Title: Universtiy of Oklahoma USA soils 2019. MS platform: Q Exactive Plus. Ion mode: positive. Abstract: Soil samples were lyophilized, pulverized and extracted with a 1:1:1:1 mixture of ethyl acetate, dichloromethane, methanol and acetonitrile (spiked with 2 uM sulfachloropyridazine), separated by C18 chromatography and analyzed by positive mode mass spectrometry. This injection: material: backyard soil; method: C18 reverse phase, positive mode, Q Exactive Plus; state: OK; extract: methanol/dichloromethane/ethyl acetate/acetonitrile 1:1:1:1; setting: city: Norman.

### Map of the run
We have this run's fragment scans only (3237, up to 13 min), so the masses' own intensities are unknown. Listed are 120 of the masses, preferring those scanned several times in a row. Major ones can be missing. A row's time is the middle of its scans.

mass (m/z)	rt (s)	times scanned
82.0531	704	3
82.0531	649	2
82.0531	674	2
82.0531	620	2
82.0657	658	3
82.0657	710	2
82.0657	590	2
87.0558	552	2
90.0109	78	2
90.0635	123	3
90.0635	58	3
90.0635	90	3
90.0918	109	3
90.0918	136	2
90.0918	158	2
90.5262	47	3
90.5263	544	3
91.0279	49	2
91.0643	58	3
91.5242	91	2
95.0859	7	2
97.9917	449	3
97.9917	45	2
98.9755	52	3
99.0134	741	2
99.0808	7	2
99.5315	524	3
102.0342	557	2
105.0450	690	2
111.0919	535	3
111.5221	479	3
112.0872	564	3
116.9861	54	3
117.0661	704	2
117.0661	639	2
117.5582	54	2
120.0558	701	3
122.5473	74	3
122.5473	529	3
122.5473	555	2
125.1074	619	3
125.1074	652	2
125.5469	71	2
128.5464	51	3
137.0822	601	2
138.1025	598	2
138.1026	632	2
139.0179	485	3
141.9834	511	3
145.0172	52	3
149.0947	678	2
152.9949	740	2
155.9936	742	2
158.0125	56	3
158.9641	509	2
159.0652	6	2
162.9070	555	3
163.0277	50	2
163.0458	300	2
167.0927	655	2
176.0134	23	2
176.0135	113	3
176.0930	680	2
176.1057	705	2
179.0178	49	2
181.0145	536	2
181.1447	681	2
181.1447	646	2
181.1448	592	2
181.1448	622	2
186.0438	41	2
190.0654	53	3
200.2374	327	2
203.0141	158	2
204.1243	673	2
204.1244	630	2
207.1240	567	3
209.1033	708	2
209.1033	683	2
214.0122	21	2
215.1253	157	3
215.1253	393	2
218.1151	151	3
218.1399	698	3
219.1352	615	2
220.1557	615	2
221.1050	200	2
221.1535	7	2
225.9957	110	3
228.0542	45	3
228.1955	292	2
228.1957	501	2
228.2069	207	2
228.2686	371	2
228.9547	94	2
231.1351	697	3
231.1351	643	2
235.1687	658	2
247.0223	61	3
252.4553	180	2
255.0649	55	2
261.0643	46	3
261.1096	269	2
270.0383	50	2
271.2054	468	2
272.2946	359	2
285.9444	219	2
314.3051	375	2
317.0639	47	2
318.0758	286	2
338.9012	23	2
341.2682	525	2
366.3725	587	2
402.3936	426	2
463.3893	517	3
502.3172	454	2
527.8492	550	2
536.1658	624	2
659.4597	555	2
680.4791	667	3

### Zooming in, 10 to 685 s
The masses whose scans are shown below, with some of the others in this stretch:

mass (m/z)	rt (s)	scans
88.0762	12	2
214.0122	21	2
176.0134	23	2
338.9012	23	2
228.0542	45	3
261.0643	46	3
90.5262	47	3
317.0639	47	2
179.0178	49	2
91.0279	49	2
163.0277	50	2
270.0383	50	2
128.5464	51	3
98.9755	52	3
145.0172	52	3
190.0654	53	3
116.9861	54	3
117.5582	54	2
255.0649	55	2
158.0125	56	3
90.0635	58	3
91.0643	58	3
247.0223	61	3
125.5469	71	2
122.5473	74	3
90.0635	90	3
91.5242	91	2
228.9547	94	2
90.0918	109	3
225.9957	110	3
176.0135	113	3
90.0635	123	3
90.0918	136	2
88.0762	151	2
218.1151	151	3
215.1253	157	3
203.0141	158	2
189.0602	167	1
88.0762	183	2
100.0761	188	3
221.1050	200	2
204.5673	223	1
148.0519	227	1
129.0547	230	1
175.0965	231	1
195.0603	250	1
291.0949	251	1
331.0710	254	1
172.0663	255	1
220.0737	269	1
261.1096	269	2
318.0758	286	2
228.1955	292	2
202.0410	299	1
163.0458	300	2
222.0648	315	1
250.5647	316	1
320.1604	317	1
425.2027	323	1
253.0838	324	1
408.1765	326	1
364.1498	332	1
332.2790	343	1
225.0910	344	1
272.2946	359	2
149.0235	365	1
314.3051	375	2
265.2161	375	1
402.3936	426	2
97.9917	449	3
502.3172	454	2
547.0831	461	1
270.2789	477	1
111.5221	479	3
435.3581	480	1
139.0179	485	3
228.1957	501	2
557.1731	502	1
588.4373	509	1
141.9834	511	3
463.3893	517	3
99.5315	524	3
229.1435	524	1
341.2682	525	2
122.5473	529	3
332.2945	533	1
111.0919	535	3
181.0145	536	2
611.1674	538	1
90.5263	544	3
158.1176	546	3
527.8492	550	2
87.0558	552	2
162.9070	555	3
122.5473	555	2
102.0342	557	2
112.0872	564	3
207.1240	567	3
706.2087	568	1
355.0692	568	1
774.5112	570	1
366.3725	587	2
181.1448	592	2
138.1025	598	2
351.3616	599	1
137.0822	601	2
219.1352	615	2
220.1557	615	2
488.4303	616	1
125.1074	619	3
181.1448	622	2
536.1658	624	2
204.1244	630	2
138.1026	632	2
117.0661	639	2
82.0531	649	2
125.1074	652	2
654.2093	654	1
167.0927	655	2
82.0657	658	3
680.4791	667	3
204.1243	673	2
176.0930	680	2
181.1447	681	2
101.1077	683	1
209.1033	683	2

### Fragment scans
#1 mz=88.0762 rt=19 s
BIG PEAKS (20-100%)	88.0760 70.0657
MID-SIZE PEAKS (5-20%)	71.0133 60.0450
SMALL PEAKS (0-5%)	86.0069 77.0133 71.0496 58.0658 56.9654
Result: Ion C4H10NO+, likely [M+H]+ of C4H9NO; structure open.
Structure candidates for C4H9NO [M+H]+, most likely first: N-ethylacetamide, CCNC(C)=O 0.43 | 3-methylazetidin-2-ol, CC1CNC1O 0.06 | 1-methylazetidin-2-ol, CN1CCC1O 0.06 | 2-methylazetidin-2-ol, CC1(O)CCN1 0.04 | not listed 0.41

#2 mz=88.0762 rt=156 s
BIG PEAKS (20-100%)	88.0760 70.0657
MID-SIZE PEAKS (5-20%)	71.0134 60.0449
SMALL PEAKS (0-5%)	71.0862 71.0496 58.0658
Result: Ion C4H10NO+, likely [M+H]+ of C4H9NO; structure open.
Structure candidates for C4H9NO [M+H]+, most likely first: 2-(1-Aziridinyl)ethanol, OCCN1CC1 0.32 | pyrrolidin-3-ol, OC1CCNC1 0.06 | 3-aminobutan-2-one, CC(=O)C(C)N 0.05 | not listed 0.57

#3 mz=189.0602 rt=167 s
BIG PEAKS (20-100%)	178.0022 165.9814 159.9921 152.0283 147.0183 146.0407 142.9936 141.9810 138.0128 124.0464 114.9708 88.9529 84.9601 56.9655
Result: Unknown.

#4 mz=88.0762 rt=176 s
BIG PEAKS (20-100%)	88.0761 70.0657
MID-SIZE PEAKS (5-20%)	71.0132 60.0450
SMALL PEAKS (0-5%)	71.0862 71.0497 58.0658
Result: Ion C4H10NO+, likely [M+H]+ of C4H9NO; structure open.
Structure candidates for C4H9NO [M+H]+, most likely first: 2-(1-Aziridinyl)ethanol, OCCN1CC1 0.32 | pyrrolidin-3-ol, OC1CCNC1 0.06 | 3-aminobutan-2-one, CC(=O)C(C)N 0.05 | not listed 0.57

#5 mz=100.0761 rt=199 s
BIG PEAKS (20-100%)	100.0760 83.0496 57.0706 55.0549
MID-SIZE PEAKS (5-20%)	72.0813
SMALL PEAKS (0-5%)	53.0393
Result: The ion is C5H10NO+.

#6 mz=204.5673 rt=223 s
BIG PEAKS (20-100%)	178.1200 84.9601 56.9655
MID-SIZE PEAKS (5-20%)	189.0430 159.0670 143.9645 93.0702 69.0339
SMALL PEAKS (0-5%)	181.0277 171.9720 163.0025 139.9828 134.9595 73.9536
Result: Unknown.

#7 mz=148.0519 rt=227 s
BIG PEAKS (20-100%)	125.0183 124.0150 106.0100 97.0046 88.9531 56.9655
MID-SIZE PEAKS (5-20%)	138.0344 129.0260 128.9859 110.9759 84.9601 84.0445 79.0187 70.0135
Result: Low-mass fragments fit 84.0445 C4H6NO+, 79.0187 C5H3O+.

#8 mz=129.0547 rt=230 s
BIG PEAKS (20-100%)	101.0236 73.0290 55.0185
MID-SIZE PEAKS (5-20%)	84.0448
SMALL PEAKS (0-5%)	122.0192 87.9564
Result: The ion is C6H9O3+. May be an in-source fragment.

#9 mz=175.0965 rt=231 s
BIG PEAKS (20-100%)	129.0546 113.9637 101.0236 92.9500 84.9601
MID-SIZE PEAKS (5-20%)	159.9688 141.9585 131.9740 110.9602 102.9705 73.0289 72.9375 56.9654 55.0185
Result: Tentatively Diethyl succinate, CCOC(=O)CCC(=O)OCC (C8H14O4, [M+H]+). Much of the strong signal is not assigned to this ion.

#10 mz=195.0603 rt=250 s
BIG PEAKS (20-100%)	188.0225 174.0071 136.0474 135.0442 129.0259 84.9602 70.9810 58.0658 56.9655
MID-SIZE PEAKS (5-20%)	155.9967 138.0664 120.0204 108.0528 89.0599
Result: Unknown.

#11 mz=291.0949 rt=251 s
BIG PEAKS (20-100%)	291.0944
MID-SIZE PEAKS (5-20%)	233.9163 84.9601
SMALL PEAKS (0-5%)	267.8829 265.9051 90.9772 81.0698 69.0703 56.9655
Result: Low-mass fragments fit 81.0698 C6H9+, 69.0703 C5H9+.

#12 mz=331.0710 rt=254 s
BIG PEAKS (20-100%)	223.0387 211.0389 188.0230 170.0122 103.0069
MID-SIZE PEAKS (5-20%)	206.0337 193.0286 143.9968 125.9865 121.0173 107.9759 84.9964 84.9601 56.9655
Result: Ranked ion formulas (unconfirmed): C11H15N4O6S+ 0.36.

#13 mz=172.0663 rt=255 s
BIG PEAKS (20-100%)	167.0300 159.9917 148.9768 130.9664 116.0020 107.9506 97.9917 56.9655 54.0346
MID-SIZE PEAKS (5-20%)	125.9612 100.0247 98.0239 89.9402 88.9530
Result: Low-mass fragments fit 54.0346 C3H4N+.

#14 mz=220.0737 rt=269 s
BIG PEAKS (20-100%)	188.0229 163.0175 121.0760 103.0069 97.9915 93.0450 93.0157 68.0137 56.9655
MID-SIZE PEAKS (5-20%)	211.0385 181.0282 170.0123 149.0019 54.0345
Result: Low-mass fragments fit 93.0450 C5H5N2+, 68.0137 C3H2NO+, 54.0345 C3H4N+.

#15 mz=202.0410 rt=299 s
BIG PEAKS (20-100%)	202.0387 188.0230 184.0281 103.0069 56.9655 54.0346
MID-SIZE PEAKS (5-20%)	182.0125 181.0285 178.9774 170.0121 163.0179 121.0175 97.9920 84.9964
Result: Reads as calcium adduct ion (CaC9H10N2O+).

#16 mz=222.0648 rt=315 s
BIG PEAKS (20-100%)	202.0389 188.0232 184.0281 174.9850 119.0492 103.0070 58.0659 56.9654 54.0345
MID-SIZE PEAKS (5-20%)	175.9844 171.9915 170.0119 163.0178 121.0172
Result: Low-mass fragments fit 58.0659 C3H8N+, 54.0345 C3H4N+.

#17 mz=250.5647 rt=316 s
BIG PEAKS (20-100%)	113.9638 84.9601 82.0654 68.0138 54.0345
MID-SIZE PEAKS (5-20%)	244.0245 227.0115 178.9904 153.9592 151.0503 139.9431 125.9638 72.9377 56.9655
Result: No annotation.

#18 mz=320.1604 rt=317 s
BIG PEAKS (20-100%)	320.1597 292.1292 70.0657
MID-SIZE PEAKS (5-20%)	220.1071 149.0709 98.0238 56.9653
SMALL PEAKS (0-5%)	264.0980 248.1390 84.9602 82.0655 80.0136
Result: Ranked ion formulas (unconfirmed): C16H22N3O4+ 0.86. Neutral losses: C2H4 to 292.1292. Low-mass fragments fit 98.0238 C4H4NO2+, 80.0136 C4H2NO+, 70.0657 C4H8N+. Possible markers: 70.0657 (proline immonium).

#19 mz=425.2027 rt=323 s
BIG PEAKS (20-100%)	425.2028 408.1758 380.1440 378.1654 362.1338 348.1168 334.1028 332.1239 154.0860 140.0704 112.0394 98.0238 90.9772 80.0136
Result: Ranked ion formulas (unconfirmed): C19H29N4O7+ 0.77. Neutral losses: NH3 to 408.1758, C2H7N to 380.1440. Low-mass fragments fit 112.0394 C5H6NO2+, 98.0238 C4H4NO2+, 80.0136 C4H2NO+.

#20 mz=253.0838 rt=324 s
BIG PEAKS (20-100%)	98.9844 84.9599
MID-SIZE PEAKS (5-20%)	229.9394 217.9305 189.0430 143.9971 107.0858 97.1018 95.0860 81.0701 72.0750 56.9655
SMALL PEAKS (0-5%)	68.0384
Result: Low-mass fragments fit 107.0858 C8H11+, 97.1018 C7H13+, 95.0860 C7H11+, 81.0701 C6H9+.

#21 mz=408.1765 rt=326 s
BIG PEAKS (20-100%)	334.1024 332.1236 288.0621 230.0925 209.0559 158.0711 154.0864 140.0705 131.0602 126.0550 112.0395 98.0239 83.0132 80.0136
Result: Ranked ion formulas (unconfirmed): C19H26N3O7+ 0.41. Low-mass fragments fit 158.0711 C9H8N3+, 131.0602 C8H7N2+, 112.0395 C5H6NO2+, 98.0239 C4H4NO2+, 80.0136 C4H2NO+.

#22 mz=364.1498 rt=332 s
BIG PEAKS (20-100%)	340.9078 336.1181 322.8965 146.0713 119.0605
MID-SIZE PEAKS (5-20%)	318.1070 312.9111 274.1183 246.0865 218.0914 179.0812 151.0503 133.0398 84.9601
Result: Ranked ion formulas (unconfirmed): C17H22N3O6+ 0.31. Neutral losses: C2H4 to 336.1181, C6H10O4 to 218.0914. Low-mass fragments fit 146.0713 C8H8N3+, 119.0605 C7H7N2+.

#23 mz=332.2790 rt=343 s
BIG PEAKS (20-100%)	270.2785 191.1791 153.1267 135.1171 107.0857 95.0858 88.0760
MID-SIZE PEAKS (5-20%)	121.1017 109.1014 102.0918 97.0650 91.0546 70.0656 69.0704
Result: The ion is C18H38NO4+.

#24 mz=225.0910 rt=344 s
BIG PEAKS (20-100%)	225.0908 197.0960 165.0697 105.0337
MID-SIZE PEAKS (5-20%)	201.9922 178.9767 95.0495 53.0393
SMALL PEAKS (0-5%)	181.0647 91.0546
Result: The ion is C15H13O2+.

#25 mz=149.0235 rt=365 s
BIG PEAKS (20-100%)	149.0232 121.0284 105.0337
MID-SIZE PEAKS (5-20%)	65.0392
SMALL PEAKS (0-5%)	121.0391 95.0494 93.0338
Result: The ion is C8H5O3+.

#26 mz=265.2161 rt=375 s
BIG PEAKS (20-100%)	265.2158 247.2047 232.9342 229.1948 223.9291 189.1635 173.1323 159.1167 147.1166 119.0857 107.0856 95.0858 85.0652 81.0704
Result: The ion is C17H29O2+.

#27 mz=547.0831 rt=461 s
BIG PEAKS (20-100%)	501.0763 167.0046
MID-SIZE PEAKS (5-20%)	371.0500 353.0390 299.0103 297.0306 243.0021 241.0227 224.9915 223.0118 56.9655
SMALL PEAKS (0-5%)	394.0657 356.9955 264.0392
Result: Neutral losses: CH2O2 to 501.0763, C6H8O6 to 371.0500.

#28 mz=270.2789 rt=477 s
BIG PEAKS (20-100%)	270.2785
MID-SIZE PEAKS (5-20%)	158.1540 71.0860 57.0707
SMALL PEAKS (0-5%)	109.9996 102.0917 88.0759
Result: Ion C17H36NO+, likely [M+H]+ of C17H35NO; structure open.
Structure candidates for C17H35NO [M+H]+, most likely first: N,N-bis(2-ethylhexyl)formamide, CCCCC(CC)CN(C=O)CC(CC)CCCC 0.28 | N,N-dioctylformamide, CCCCCCCCN(C=O)CCCCCCCC 0.06 | N-octylnonanamide, CCCCCCCCNC(=O)CCCCCCCC 0.04 | not listed 0.62

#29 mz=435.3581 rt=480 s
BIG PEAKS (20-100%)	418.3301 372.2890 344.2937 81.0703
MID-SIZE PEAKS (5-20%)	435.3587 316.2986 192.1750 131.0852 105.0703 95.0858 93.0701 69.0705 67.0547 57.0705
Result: The ion is C26H47N2O3+. Likely class: Carboxylic acids and derivatives.

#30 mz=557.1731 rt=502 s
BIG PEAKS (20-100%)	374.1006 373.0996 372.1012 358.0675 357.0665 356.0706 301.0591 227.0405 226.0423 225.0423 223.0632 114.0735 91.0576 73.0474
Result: No confident match or formula.

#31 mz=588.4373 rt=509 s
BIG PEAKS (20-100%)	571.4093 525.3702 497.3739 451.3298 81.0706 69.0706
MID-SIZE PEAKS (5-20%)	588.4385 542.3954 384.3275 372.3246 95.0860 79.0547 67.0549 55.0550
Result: Best ion formula, uncertain: C34H58N3O5+.

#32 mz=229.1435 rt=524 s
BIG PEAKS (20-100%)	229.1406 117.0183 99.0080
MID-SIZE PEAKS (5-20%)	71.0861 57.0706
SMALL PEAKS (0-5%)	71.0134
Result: Ion C12H21O4+, likely [M+H]+ of C12H20O4; structure open. Likely class: Fatty Acyls.

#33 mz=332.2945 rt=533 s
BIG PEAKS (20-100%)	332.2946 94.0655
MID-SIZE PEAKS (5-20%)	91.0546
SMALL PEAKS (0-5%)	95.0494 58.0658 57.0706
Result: Ion C22H38NO+, likely [M+H]+ of C22H37NO; structure open. Likely class: Benzene and substituted derivatives.
Structure candidates for C22H37NO [M+H]+, most likely first: N-phenylhexadecanamide, CCCCCCCCCCCCCCCC(=O)Nc1ccccc1 0.48 | not listed 0.52

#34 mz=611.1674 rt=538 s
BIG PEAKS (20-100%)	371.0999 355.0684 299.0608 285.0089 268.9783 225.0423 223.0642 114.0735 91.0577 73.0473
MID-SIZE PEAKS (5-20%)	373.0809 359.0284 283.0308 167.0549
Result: Likely siloxane background ion.

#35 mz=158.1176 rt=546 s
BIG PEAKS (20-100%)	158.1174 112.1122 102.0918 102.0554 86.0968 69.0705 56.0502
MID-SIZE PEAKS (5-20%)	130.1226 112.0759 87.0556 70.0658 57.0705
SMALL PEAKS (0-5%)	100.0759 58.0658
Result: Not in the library, but it fragments like 2-methyl-2-(piperidin-1-yl)propanoic acid (CC(C)(C(=O)O)N1CCCCC1) offset by -14.0157 = -CH2. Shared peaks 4, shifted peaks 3. Likely C8H15NO2, observed as [M+H]+. Treat the relationship as a lead only.

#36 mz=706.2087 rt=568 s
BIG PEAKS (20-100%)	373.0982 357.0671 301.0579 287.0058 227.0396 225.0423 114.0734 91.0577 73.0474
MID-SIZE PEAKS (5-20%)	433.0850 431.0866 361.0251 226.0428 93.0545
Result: Low-mass fragments fit 93.0545 C3H9O3+.

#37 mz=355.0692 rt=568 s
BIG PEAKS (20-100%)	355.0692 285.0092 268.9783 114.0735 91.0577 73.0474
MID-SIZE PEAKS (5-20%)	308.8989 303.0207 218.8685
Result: Likely siloxane background ion.

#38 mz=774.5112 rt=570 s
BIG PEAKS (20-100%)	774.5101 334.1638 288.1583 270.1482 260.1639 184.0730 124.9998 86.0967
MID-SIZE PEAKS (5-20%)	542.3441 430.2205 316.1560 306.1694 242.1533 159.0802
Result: phosphatidylcholine; PC 36:8; C44H72NO8P; [M+H]+.

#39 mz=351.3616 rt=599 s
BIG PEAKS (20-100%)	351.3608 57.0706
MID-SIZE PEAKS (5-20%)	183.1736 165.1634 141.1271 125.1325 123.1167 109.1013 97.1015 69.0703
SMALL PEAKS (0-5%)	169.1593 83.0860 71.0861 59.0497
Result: Formula only (level 4): ion C24H47O+; adduct uncertain.

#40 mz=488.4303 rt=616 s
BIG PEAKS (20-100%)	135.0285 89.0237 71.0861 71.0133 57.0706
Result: Ion C28H58NO5+, likely [M+NH4]+ of C28H54O5; structure open.

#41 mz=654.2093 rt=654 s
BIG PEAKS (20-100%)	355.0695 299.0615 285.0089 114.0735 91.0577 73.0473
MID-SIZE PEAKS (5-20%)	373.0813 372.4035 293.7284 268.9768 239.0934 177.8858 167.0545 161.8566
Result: Likely siloxane background ion.

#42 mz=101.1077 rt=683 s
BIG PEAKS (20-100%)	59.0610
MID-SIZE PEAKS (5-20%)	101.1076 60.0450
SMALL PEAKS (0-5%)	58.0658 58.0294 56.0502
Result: Ion C5H13N2+, likely [M+H]+ of C5H12N2; structure open.

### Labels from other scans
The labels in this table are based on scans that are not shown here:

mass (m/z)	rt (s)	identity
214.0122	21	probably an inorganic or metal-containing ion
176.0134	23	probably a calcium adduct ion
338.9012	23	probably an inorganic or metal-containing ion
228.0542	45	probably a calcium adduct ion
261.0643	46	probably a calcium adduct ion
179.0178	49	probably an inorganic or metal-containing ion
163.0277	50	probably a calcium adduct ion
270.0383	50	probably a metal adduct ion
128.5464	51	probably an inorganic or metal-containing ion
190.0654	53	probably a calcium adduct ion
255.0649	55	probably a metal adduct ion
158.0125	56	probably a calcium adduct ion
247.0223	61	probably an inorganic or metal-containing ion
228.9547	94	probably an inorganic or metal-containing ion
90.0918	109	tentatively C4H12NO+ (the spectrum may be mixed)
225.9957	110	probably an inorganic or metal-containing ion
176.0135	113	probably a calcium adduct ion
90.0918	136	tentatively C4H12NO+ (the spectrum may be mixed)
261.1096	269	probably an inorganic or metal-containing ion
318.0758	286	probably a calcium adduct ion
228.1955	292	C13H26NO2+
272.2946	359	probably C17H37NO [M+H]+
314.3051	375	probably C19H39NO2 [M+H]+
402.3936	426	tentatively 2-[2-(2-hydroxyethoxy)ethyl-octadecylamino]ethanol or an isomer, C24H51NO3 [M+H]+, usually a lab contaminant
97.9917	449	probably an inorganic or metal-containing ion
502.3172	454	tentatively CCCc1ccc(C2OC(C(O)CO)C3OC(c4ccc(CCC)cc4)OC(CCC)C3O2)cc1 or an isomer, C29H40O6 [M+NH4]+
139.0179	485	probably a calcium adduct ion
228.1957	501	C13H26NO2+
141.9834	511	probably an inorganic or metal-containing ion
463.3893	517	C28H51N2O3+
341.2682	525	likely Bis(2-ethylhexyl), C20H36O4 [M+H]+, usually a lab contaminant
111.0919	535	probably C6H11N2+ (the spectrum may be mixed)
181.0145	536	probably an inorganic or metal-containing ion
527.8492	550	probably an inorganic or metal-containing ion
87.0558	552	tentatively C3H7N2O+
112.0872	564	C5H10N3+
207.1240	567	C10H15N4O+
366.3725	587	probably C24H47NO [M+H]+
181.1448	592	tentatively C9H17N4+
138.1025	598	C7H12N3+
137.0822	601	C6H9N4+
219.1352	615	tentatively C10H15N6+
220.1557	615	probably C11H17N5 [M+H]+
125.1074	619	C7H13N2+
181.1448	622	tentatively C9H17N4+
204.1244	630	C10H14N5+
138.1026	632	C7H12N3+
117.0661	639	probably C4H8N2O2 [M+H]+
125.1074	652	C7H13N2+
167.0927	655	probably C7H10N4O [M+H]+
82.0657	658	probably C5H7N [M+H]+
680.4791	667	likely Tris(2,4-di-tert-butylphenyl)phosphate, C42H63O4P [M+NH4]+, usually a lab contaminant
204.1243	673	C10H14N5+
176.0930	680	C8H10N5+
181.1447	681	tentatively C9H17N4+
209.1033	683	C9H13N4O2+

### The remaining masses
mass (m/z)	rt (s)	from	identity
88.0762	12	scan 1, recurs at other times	probably C4H9NO [M+H]+ (perhaps background, or a peak's tail)
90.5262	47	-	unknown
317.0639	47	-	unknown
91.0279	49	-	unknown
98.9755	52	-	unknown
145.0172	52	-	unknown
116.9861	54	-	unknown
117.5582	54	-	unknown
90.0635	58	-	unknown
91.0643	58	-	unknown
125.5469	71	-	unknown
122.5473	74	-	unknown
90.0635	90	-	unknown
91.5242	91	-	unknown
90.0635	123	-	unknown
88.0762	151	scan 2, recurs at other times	probably C4H9NO [M+H]+ (perhaps background, or a peak's tail)
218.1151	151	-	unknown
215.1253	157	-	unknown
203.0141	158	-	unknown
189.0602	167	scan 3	unknown
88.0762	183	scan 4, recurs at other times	probably C4H9NO [M+H]+ (perhaps background, or a peak's tail)
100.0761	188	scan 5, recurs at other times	C5H10NO+ (perhaps background, or a peak's tail)
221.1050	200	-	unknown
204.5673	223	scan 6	unknown
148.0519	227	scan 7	unknown
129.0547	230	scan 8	C6H9O3+
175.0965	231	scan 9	tentatively Diethyl succinate, C8H14O4 [M+H]+ (the spectrum may be mixed)
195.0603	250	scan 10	unknown
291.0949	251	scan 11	unknown
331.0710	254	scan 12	unknown
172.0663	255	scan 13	unknown
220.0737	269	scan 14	unknown
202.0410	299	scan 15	probably a calcium adduct ion
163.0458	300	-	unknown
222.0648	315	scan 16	unknown
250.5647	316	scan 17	unknown
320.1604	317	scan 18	unknown
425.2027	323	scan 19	unknown
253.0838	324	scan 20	unknown
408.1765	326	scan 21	unknown
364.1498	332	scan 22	unknown
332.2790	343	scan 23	C18H38NO4+
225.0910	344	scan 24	C15H13O2+
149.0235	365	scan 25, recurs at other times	C8H5O3+ (perhaps background, or a peak's tail)
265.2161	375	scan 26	C17H29O2+
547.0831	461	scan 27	unknown
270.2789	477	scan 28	probably C17H35NO [M+H]+
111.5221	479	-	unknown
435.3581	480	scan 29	C26H47N2O3+
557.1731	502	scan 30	unknown
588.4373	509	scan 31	tentatively C34H58N3O5+
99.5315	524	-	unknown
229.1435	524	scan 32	probably C12H20O4 [M+H]+
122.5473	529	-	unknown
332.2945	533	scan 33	probably C22H37NO [M+H]+
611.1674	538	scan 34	probably a siloxane background ion
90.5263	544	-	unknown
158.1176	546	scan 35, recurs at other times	probably C8H15NO2 [M+H]+ (perhaps background, or a peak's tail)
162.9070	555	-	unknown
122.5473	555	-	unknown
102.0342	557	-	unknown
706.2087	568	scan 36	unknown
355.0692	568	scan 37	probably a siloxane background ion
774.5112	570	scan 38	PC 36:8, C44H72NO8P [M+H]+
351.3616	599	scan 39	C24H47O+
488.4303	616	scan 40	probably C28H54O5 [M+NH4]+
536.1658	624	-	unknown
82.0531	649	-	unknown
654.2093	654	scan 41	probably a siloxane background ion
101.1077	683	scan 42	probably C5H12N2 [M+H]+